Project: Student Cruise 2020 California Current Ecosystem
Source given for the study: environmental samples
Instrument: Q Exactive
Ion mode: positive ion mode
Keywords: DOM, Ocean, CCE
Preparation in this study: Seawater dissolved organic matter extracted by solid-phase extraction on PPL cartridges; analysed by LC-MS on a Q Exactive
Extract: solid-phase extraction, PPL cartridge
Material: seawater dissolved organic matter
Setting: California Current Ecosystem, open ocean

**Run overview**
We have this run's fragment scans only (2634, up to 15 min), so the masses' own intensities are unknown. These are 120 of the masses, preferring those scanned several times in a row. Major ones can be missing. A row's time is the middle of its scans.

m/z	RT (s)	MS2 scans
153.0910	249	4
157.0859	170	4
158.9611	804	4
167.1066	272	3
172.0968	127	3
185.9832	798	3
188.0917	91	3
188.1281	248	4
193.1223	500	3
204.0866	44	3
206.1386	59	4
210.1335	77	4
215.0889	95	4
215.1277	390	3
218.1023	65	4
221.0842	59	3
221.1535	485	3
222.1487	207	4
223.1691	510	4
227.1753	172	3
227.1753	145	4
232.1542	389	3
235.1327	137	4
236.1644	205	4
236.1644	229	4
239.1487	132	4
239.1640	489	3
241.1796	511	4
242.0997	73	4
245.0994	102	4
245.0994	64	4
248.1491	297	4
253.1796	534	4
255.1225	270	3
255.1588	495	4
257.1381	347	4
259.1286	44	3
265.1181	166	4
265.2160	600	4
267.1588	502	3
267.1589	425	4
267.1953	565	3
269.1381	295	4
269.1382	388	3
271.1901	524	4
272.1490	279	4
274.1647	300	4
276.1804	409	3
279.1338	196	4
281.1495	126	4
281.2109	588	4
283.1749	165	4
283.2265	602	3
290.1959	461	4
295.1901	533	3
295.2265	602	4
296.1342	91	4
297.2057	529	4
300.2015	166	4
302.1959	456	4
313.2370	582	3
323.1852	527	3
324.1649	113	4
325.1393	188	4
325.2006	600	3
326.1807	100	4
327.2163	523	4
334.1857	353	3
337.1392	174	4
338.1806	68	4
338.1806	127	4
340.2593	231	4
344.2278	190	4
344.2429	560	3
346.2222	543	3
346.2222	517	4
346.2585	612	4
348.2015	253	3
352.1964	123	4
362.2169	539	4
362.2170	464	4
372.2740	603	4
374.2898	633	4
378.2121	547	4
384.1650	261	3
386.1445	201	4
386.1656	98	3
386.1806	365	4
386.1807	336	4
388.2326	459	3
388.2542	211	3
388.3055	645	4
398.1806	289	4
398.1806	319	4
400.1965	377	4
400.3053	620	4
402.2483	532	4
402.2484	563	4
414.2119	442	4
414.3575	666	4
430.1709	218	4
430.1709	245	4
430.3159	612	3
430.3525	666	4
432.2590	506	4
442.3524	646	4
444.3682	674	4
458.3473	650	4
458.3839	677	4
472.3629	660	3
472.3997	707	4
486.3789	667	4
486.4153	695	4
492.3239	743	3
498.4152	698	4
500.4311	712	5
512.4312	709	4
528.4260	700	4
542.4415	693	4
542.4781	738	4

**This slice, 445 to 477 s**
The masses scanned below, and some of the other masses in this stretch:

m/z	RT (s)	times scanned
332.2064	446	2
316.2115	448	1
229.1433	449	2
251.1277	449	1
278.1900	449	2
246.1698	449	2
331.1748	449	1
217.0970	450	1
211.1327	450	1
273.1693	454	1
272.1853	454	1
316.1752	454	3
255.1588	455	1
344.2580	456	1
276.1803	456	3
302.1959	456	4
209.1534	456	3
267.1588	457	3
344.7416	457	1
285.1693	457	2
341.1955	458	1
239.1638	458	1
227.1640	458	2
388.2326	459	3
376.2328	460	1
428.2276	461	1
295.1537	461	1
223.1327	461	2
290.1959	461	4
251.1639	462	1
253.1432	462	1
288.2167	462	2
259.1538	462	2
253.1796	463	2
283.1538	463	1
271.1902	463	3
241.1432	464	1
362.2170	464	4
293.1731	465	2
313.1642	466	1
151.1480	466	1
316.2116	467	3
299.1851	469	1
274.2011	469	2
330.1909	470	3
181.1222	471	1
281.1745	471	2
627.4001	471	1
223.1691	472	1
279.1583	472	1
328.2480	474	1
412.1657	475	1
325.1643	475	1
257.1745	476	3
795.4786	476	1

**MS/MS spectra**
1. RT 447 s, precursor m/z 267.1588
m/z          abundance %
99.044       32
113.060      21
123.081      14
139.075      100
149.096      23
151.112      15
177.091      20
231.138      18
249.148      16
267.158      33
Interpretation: The ion is C15H23O4+. Confidence 1.00.
Assigned peaks: 267.158 C15H23O4+ precursor | 249.148 C15H21O3+ | 231.138 C15H19O2+ | 177.091 C11H13O2+ | 151.112 C10H15O+ | 149.096 C10H13O+ | 139.075 C8H11O2+ | 113.060 C6H9O2+ | 99.044 C5H7O2+

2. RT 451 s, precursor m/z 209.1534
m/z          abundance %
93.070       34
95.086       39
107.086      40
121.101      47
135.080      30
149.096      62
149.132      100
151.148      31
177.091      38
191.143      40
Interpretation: The ion is C13H21O2+. Confidence 1.00.
Assigned peaks: 191.143 C13H19O+ | 151.148 C11H19+ | 149.132 C11H17+ | 149.096 C10H13O+ | 135.080 C9H11O+ | 107.086 C8H11+ | 95.086 C7H11+ | 93.070 C7H9+

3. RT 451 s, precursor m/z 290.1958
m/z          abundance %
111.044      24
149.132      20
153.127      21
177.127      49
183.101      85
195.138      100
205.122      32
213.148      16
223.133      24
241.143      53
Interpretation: Likely formula C14H24O5 ([M+NH4]+, ion C14H28NO5+). Confidence 0.98.
Assigned peaks: 241.143 C13H21O4+ | 223.133 C13H19O3+ | 213.148 C12H21O3+ | 205.122 C13H17O2+ | 195.138 C12H19O2+ | 177.127 C12H17O+ | 153.127 C10H17O+ | 149.132 C11H17+ | 111.044 C6H7O2+

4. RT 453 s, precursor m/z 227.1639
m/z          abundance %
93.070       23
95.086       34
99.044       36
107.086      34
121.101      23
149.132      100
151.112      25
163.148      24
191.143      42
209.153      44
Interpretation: The ion is C13H23O3+. Confidence 1.00.
Assigned peaks: 209.153 C13H21O2+ | 191.143 C13H19O+ | 163.148 C12H19+ | 151.112 C10H15O+ | 149.132 C11H17+ | 107.086 C8H11+ | 99.044 C5H7O2+ | 95.086 C7H11+ | 93.070 C7H9+

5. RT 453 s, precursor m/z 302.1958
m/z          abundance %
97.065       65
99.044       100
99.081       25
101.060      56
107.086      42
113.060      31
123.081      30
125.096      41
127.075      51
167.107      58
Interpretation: The ion is C15H28NO5+. Confidence 0.98.
Assigned peaks: 167.107 C10H15O2+ | 127.075 C7H11O2+ | 125.096 C8H13O+ | 113.060 C6H9O2+ | 107.086 C8H11+ | 101.060 C5H9O2+ | 99.081 C6H11O+ | 99.044 C5H7O2+ | 97.065 C6H9O+

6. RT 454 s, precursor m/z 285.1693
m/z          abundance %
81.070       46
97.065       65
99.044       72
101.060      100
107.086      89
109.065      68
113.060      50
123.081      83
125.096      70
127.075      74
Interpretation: Likely formula C15H24O5 ([M+H]+, ion C15H25O5+). Confidence 0.71.
Assigned peaks: 127.075 C7H11O2+ | 125.096 C8H13O+ | 113.060 C6H9O2+ | 109.065 C7H9O+ | 107.086 C8H11+ | 101.060 C5H9O2+ | 99.044 C5H7O2+ | 97.065 C6H9O+ | 81.070 C6H9+

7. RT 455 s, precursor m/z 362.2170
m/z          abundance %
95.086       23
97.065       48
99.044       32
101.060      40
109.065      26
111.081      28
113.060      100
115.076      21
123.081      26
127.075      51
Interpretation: Likely formula C17H28O7 ([M+NH4]+, ion C17H32NO7+). Confidence 0.82.
Assigned peaks: 127.075 C7H11O2+ | 115.076 C6H11O2+ | 113.060 C6H9O2+ | 111.081 C7H11O+ | 109.065 C7H9O+ | 101.060 C5H9O2+ | 99.044 C5H7O2+ | 97.065 C6H9O+ | 95.086 C7H11+

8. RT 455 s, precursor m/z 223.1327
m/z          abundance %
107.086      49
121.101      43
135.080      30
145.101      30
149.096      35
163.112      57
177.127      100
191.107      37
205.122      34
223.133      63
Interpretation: The ion is C13H19O3+. Confidence 1.00.
Assigned peaks: 223.133 C13H19O3+ precursor | 205.122 C13H17O2+ | 191.107 C12H15O2+ | 177.127 C12H17O+ | 163.112 C11H15O+ | 149.096 C10H13O+ | 145.101 C11H13+ | 135.080 C9H11O+ | 107.086 C8H11+

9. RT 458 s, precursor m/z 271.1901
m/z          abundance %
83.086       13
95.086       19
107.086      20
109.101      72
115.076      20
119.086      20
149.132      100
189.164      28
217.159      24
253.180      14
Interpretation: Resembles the [M+H]+ spectrum of Verrucarol (CC1=CC2OC3CC(O)C(C)(C2(CO)CC1)C31CO1, m/z 267.1591); the precursor differs by +H4. Ion C15H27O4+, neutral C15H26O4. The link is tentative.
Assigned peaks: 253.180 C15H25O3+ | 217.159 C15H21O+ | 189.164 C14H21+ | 149.132 C11H17+ | 119.086 C9H11+ | 109.101 C8H13+ | 107.086 C8H11+ | 95.086 C7H11+ | 83.086 C6H11+

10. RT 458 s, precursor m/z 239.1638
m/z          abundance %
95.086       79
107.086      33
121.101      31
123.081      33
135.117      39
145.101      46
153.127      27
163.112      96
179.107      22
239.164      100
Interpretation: The ion is C14H23O3+. Confidence 0.99.
Assigned peaks: 239.164 C14H23O3+ precursor | 179.107 C11H15O2+ | 163.112 C11H15O+ | 153.127 C10H17O+ | 145.101 C11H13+ | 135.117 C10H15+ | 107.086 C8H11+ | 95.086 C7H11+

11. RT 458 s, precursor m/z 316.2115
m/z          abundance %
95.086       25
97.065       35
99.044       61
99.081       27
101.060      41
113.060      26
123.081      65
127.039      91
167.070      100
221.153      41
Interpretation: Likely formula C16H26O5 ([M+NH4]+, ion C16H30NO5+). Confidence 0.99.
Assigned peaks: 221.153 C14H21O2+ | 167.070 C9H11O3+ | 127.039 C6H7O3+ | 113.060 C6H9O2+ | 101.060 C5H9O2+ | 99.081 C6H11O+ | 99.044 C5H7O2+ | 97.065 C6H9O+ | 95.086 C7H11+

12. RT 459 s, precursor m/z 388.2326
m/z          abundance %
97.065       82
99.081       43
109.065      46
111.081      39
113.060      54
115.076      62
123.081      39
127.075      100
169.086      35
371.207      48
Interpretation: Likely formula C19H30O7 ([M+NH4]+, ion C19H34NO7+). Confidence 0.95.
Assigned peaks: 371.207 C19H31O7+ | 169.086 C9H13O3+ | 127.075 C7H11O2+ | 115.076 C6H11O2+ | 113.060 C6H9O2+ | 111.081 C7H11O+ | 109.065 C7H9O+ | 99.081 C6H11O+ | 97.065 C6H9O+

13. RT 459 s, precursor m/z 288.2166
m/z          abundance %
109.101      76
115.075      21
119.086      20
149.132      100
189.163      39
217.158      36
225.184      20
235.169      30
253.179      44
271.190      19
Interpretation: Comes out with scan 9, and the two masses fit one molecule, C15H26O4, as [M+H]+ there and [M+NH4]+ here. So this ion is probably C15H30NO4+.
Assigned peaks: 271.190 C15H27O4+ | 253.179 C15H25O3+ | 235.169 C15H23O2+ | 225.184 C14H25O2+ | 217.158 C15H21O+ | 189.163 C14H21+ | 149.132 C11H17+ | 119.086 C9H11+ | 115.075 C6H11O2+ | 109.101 C8H13+

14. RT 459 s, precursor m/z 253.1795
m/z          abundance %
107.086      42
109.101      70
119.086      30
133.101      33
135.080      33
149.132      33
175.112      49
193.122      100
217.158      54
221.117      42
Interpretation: Appears at about the same time as scan 9, and the two masses fit one molecule, C15H26O4, as [M+H]+ there and [M+H-H2O]+ here. That would make the ion C15H25O3+.
Assigned peaks: 217.158 C15H21O+ | 193.122 C12H17O2+ | 175.112 C12H15O+ | 149.132 C11H17+ | 135.080 C9H11O+ | 119.086 C9H11+ | 109.101 C8H13+ | 107.086 C8H11+

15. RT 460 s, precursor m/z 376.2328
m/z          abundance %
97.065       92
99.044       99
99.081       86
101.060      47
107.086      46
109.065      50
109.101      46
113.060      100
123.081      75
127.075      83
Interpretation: Tentative composition C18H34NO7+. Confidence 0.80.
Assigned peaks: 127.075 C7H11O2+ | 113.060 C6H9O2+ | 109.101 C8H13+ | 109.065 C7H9O+ | 107.086 C8H11+ | 101.060 C5H9O2+ | 99.081 C6H11O+ | 99.044 C5H7O2+ | 97.065 C6H9O+

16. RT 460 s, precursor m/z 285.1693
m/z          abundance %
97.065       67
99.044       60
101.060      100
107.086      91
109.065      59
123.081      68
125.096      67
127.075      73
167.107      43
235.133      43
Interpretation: Likely formula C15H24O5 ([M+H]+, ion C15H25O5+). Confidence 0.71.
Assigned peaks: 235.133 C14H19O3+ | 167.107 C10H15O2+ | 127.075 C7H11O2+ | 125.096 C8H13O+ | 109.065 C7H9O+ | 107.086 C8H11+ | 101.060 C5H9O2+ | 99.044 C5H7O2+ | 97.065 C6H9O+

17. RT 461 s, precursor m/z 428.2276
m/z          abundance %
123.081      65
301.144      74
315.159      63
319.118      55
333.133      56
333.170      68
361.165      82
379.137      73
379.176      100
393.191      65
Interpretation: Likely formula C21H30O8 ([M+NH4]+, ion C21H34NO8+). Confidence 0.93.
Assigned peaks: 393.191 C21H29O7+ | 379.176 C20H27O7+ | 361.165 C20H25O6+ | 333.170 C19H25O5+ | 333.133 C18H21O6+ | 315.159 C19H23O4+ | 301.144 C18H21O4+

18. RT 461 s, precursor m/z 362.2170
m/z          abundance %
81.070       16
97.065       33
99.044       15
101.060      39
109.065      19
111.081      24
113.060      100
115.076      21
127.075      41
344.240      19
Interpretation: Likely formula C17H28O7 ([M+NH4]+, ion C17H32NO7+). Confidence 0.82.
Assigned peaks: 127.075 C7H11O2+ | 115.076 C6H11O2+ | 113.060 C6H9O2+ | 111.081 C7H11O+ | 109.065 C7H9O+ | 101.060 C5H9O2+ | 99.044 C5H7O2+ | 97.065 C6H9O+ | 81.070 C6H9+

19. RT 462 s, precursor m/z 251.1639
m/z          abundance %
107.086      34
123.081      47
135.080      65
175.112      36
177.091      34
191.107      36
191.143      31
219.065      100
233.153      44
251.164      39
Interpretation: The ion is C15H23O3+. Confidence 1.00.
Assigned peaks: 251.164 C15H23O3+ precursor | 233.153 C15H21O2+ | 191.143 C13H19O+ | 191.107 C12H15O2+ | 177.091 C11H13O2+ | 175.112 C12H15O+ | 135.080 C9H11O+ | 107.086 C8H11+

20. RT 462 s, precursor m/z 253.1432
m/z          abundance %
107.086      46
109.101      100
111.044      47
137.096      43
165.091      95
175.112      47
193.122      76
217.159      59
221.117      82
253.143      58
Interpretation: The ion is C14H21O4+. Confidence 1.00.
Assigned peaks: 253.143 C14H21O4+ precursor | 221.117 C13H17O3+ | 193.122 C12H17O2+ | 175.112 C12H15O+ | 165.091 C10H13O2+ | 111.044 C6H7O2+ | 109.101 C8H13+ | 107.086 C8H11+

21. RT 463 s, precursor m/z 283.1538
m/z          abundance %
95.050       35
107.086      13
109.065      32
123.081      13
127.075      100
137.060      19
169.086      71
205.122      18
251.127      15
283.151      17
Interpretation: Likely formula C15H22O5 ([M+H]+, ion C15H23O5+). Confidence 0.71.
Assigned peaks: 205.122 C13H17O2+ | 169.086 C9H13O3+ | 137.060 C8H9O2+ | 127.075 C7H11O2+ | 109.065 C7H9O+ | 107.086 C8H11+ | 95.050 C6H7O+

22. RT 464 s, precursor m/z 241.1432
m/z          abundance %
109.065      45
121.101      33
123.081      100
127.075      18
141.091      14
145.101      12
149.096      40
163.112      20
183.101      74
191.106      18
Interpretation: The ion is C13H21O4+. Confidence 1.00.
Assigned peaks: 191.106 C12H15O2+ | 183.101 C10H15O3+ | 163.112 C11H15O+ | 149.096 C10H13O+ | 145.101 C11H13+ | 141.091 C8H13O2+ | 127.075 C7H11O2+ | 109.065 C7H9O+

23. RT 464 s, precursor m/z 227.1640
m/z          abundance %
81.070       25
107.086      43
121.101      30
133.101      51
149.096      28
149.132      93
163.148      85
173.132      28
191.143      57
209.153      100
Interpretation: The ion is C13H23O3+. Confidence 1.00.
Assigned peaks: 209.153 C13H21O2+ | 191.143 C13H19O+ | 173.132 C13H17+ | 163.148 C12H19+ | 149.132 C11H17+ | 149.096 C10H13O+ | 107.086 C8H11+ | 81.070 C6H9+

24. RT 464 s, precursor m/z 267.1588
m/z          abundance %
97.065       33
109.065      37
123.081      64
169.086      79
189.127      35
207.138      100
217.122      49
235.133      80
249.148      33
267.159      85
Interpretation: The ion is C15H23O4+. Confidence 1.00.
Assigned peaks: 267.159 C15H23O4+ precursor | 249.148 C15H21O3+ | 235.133 C14H19O3+ | 217.122 C14H17O2+ | 207.138 C13H19O2+ | 189.127 C13H17O+ | 169.086 C9H13O3+ | 109.065 C7H9O+ | 97.065 C6H9O+

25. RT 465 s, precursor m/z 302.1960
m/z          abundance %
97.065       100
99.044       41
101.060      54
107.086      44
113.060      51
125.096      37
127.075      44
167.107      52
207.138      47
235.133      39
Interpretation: Appears at about the same time as scan 6, and the two masses fit one molecule, C15H24O5, as [M+H]+ there and [M+NH4]+ here. The ion is then C15H28NO5+.
Assigned peaks: 235.133 C14H19O3+ | 207.138 C13H19O2+ | 167.107 C10H15O2+ | 127.075 C7H11O2+ | 125.096 C8H13O+ | 113.060 C6H9O2+ | 107.086 C8H11+ | 101.060 C5H9O2+ | 99.044 C5H7O2+ | 97.065 C6H9O+

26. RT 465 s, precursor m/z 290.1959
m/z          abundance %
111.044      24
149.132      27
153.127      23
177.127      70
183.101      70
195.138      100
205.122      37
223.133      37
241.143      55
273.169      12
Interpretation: The ion is C14H28NO5+. Confidence 1.00.
Assigned peaks: 273.169 C14H25O5+ | 241.143 C13H21O4+ | 223.133 C13H19O3+ | 205.122 C13H17O2+ | 195.138 C12H19O2+ | 177.127 C12H17O+ | 153.127 C10H17O+ | 149.132 C11H17+ | 111.044 C6H7O2+

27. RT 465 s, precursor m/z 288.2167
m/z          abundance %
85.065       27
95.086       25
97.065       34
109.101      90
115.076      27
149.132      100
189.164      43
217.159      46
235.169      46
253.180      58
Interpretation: Comes out with scan 9, and together they fit one molecule, C15H26O4, as [M+H]+ there and [M+NH4]+ here. So this ion is probably C15H30NO4+.
Assigned peaks: 253.180 C15H25O3+ | 235.169 C15H23O2+ | 217.159 C15H21O+ | 189.164 C14H21+ | 149.132 C11H17+ | 115.076 C6H11O2+ | 109.101 C8H13+ | 97.065 C6H9O+ | 95.086 C7H11+ | 85.065 C5H9O+

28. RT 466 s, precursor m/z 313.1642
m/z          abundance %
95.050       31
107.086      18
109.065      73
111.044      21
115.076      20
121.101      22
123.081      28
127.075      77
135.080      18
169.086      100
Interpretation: The ion is C16H25O6+. Confidence 1.00.
Assigned peaks: 169.086 C9H13O3+ | 135.080 C9H11O+ | 127.075 C7H11O2+ | 115.076 C6H11O2+ | 111.044 C6H7O2+ | 109.065 C7H9O+ | 107.086 C8H11+ | 95.050 C6H7O+

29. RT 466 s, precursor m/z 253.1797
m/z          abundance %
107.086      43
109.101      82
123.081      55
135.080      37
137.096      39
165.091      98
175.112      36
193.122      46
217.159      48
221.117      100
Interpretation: Appears at about the same time as scan 9, and together they fit one molecule, C15H26O4, as [M+H]+ there and [M+H-H2O]+ here. The ion is then C15H25O3+.
Assigned peaks: 217.159 C15H21O+ | 193.122 C12H17O2+ | 175.112 C12H15O+ | 165.091 C10H13O2+ | 135.080 C9H11O+ | 109.101 C8H13+ | 107.086 C8H11+

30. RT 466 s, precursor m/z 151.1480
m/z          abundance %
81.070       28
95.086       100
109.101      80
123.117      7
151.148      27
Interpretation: The ion is C11H19+. Confidence 1.00.
Assigned peaks: 151.148 C11H19+ precursor | 123.117 C9H15+ | 109.101 C8H13+ | 95.086 C7H11+ | 81.070 C6H9+

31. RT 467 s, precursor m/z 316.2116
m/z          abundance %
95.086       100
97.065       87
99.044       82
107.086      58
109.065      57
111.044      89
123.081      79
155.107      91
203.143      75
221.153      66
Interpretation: The ion is C16H30NO5+. Confidence 1.00.
Assigned peaks: 221.153 C14H21O2+ | 203.143 C14H19O+ | 155.107 C9H15O2+ | 111.044 C6H7O2+ | 109.065 C7H9O+ | 107.086 C8H11+ | 99.044 C5H7O2+ | 97.065 C6H9O+ | 95.086 C7H11+

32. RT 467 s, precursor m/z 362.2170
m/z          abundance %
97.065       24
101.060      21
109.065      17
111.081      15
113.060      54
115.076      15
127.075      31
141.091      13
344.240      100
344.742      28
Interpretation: Likely formula C17H28O7 ([M+NH4]+, ion C17H32NO7+). This scan alone may not settle the call. Confidence 0.81.
Assigned peaks: 141.091 C8H13O2+ | 127.075 C7H11O2+ | 115.076 C6H11O2+ | 113.060 C6H9O2+ | 111.081 C7H11O+ | 109.065 C7H9O+ | 101.060 C5H9O2+ | 97.065 C6H9O+

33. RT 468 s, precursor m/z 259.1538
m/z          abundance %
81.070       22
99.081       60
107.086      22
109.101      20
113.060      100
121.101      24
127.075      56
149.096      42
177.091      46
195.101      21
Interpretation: Likely formula C13H22O5 ([M+H]+, ion C13H23O5+). Confidence 0.85.
Assigned peaks: 195.101 C11H15O3+ | 177.091 C11H13O2+ | 149.096 C10H13O+ | 127.075 C7H11O2+ | 113.060 C6H9O2+ | 109.101 C8H13+ | 107.086 C8H11+ | 99.081 C6H11O+ | 81.070 C6H9+

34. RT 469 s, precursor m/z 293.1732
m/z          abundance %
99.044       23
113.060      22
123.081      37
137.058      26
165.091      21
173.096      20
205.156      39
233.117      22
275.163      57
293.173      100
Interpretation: Appears at about the same time as scan 9, and the two masses fit one molecule, C15H26O4, as [M+H]+ there and [M+Na]+ here. The ion is then C15H26NaO4+.
Assigned peaks: 293.173 C15H26NaO4+ precursor | 275.163 C15H24NaO3+ | 205.156 C12H22NaO+ | 173.096 C12H13O+ | 165.091 C10H13O2+ | 137.058 C6H10NaO2+ | 113.060 C6H9O2+ | 99.044 C5H7O2+

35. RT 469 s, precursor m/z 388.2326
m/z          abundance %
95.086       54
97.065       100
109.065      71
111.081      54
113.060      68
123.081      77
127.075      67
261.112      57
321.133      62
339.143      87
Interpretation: Tentative composition C19H34NO7+. Confidence 0.59.
Assigned peaks: 127.075 C7H11O2+ | 113.060 C6H9O2+ | 111.081 C7H11O+ | 109.065 C7H9O+ | 97.065 C6H9O+ | 95.086 C7H11+

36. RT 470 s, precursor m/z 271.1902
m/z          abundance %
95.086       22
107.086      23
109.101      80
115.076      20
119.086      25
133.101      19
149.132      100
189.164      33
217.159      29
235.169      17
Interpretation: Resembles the [M+H]+ spectrum of Verrucarol (CC1=CC2OC3CC(O)C(C)(C2(CO)CC1)C31CO1, m/z 267.1591); the precursor differs by +H4. Likely C15H26O4, observed as [M+H]+. The link is tentative.
Assigned peaks: 235.169 C15H23O2+ | 217.159 C15H21O+ | 189.164 C14H21+ | 149.132 C11H17+ | 119.086 C9H11+ | 109.101 C8H13+ | 107.086 C8H11+ | 95.086 C7H11+

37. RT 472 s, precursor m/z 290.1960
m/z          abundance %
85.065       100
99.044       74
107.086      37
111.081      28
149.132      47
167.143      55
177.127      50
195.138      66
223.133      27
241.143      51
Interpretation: Likely formula C14H24O5 ([M+NH4]+, ion C14H28NO5+). Confidence 0.98.
Assigned peaks: 241.143 C13H21O4+ | 223.133 C13H19O3+ | 195.138 C12H19O2+ | 177.127 C12H17O+ | 167.143 C11H19O+ | 149.132 C11H17+ | 111.081 C7H11O+ | 107.086 C8H11+ | 99.044 C5H7O2+ | 85.065 C5H9O+

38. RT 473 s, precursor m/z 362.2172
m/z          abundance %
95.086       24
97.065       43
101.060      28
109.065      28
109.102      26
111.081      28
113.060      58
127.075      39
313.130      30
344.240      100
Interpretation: Likely formula C17H28O7 ([M+NH4]+, ion C17H32NO7+). This scan alone may not settle the call. Confidence 0.80.
Assigned peaks: 127.075 C7H11O2+ | 113.060 C6H9O2+ | 111.081 C7H11O+ | 109.102 C8H13+ | 109.065 C7H9O+ | 101.060 C5H9O2+ | 97.065 C6H9O+ | 95.086 C7H11+

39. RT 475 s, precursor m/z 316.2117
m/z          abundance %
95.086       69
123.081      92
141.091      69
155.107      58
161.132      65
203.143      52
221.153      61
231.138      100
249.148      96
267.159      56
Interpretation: The ion is C16H30NO5+. Confidence 1.00.
Assigned peaks: 267.159 C15H23O4+ | 249.148 C15H21O3+ | 231.138 C15H19O2+ | 221.153 C14H21O2+ | 203.143 C14H19O+ | 161.132 C12H17+ | 155.107 C9H15O2+ | 141.091 C8H13O2+ | 95.086 C7H11+

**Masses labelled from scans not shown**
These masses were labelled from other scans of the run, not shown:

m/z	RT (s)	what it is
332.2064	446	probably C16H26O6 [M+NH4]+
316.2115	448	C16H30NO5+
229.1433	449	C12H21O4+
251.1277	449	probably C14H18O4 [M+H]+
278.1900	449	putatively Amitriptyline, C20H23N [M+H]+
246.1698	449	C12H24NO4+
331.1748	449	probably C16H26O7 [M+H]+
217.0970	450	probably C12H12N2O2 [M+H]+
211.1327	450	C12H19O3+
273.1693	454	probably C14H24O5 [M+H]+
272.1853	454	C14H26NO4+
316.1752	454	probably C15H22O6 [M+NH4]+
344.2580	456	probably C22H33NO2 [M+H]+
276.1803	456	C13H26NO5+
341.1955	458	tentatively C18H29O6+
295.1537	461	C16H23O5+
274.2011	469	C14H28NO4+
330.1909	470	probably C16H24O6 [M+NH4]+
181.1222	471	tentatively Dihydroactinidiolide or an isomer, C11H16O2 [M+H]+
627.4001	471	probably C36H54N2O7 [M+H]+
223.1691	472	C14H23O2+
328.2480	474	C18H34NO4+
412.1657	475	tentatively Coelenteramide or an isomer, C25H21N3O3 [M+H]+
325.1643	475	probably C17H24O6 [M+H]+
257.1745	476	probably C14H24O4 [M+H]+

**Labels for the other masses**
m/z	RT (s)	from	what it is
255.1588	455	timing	probably [M+H-H2O]+ of the molecule that gives 273.1693 (C14H24O5)
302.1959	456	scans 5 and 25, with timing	probably [M+NH4]+ of the molecule that gives 285.1693 (C15H24O5)
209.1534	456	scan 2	C13H21O2+
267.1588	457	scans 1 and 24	C15H23O4+
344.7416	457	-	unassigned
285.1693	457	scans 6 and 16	probably C15H24O5 [M+H]+
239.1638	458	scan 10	C14H23O3+
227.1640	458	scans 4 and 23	C13H23O3+
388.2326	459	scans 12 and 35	probably C19H30O7 [M+NH4]+
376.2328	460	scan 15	tentatively C18H34NO7+
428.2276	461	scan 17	probably C21H30O8 [M+NH4]+
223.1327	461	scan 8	C13H19O3+
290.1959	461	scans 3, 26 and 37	probably C14H24O5 [M+NH4]+
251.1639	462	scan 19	C15H23O3+
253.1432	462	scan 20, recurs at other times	C14H21O4+ (perhaps background, or a peak's tail)
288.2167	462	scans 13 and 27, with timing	probably [M+NH4]+ of the molecule that gives 271.1902 (C15H26O4)
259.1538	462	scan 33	probably C13H22O5 [M+H]+
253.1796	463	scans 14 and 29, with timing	probably [M+H-H2O]+ of the molecule that gives 271.1902 (C15H26O4)
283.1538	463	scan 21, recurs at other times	probably C15H22O5 [M+H]+ (perhaps background, or a peak's tail)
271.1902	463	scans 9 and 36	probably C15H26O4 [M+H]+
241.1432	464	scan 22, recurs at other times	C13H21O4+ (perhaps background, or a peak's tail)
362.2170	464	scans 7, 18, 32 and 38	probably C17H28O7 [M+NH4]+
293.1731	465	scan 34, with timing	probably [M+Na]+ of the molecule that gives 271.1902 (C15H26O4)
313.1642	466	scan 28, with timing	probably [M+H]+ of the molecule that gives 330.1909 (C16H24O6)
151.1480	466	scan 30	C11H19+
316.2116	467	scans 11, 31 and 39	probably C16H26O5 [M+NH4]+
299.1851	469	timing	probably [M+H]+ of the molecule that gives 316.2116 (C16H26O5)
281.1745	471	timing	probably [M+H-H2O]+ of the molecule that gives 316.2116 (C16H26O5)
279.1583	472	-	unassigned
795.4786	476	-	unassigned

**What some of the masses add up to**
- At 454 s, 2 masses probably come from one molecule, C14H24O5: 273.1693 [M+H]+ and 255.1588 [M+H-H2O]+.
- At 457 s, 2 masses probably come from one molecule, C15H24O5: 285.1693 [M+H]+ and 302.1959 [M+NH4]+.
- At 463 s, 4 masses probably come from one molecule, C15H26O4: 271.1902 [M+H]+, 293.1731 [M+Na]+, 288.2167 [M+NH4]+ and 253.1796 [M+H-H2O]+.
- At 467 s, 3 masses probably come from one molecule, C16H26O5: 316.2116 [M+NH4]+, 299.1851 [M+H]+ and 281.1745 [M+H-H2O]+.
- At 470 s, 2 masses probably come from one molecule, C16H24O6: 330.1909 [M+NH4]+ and 313.1642 [M+H]+.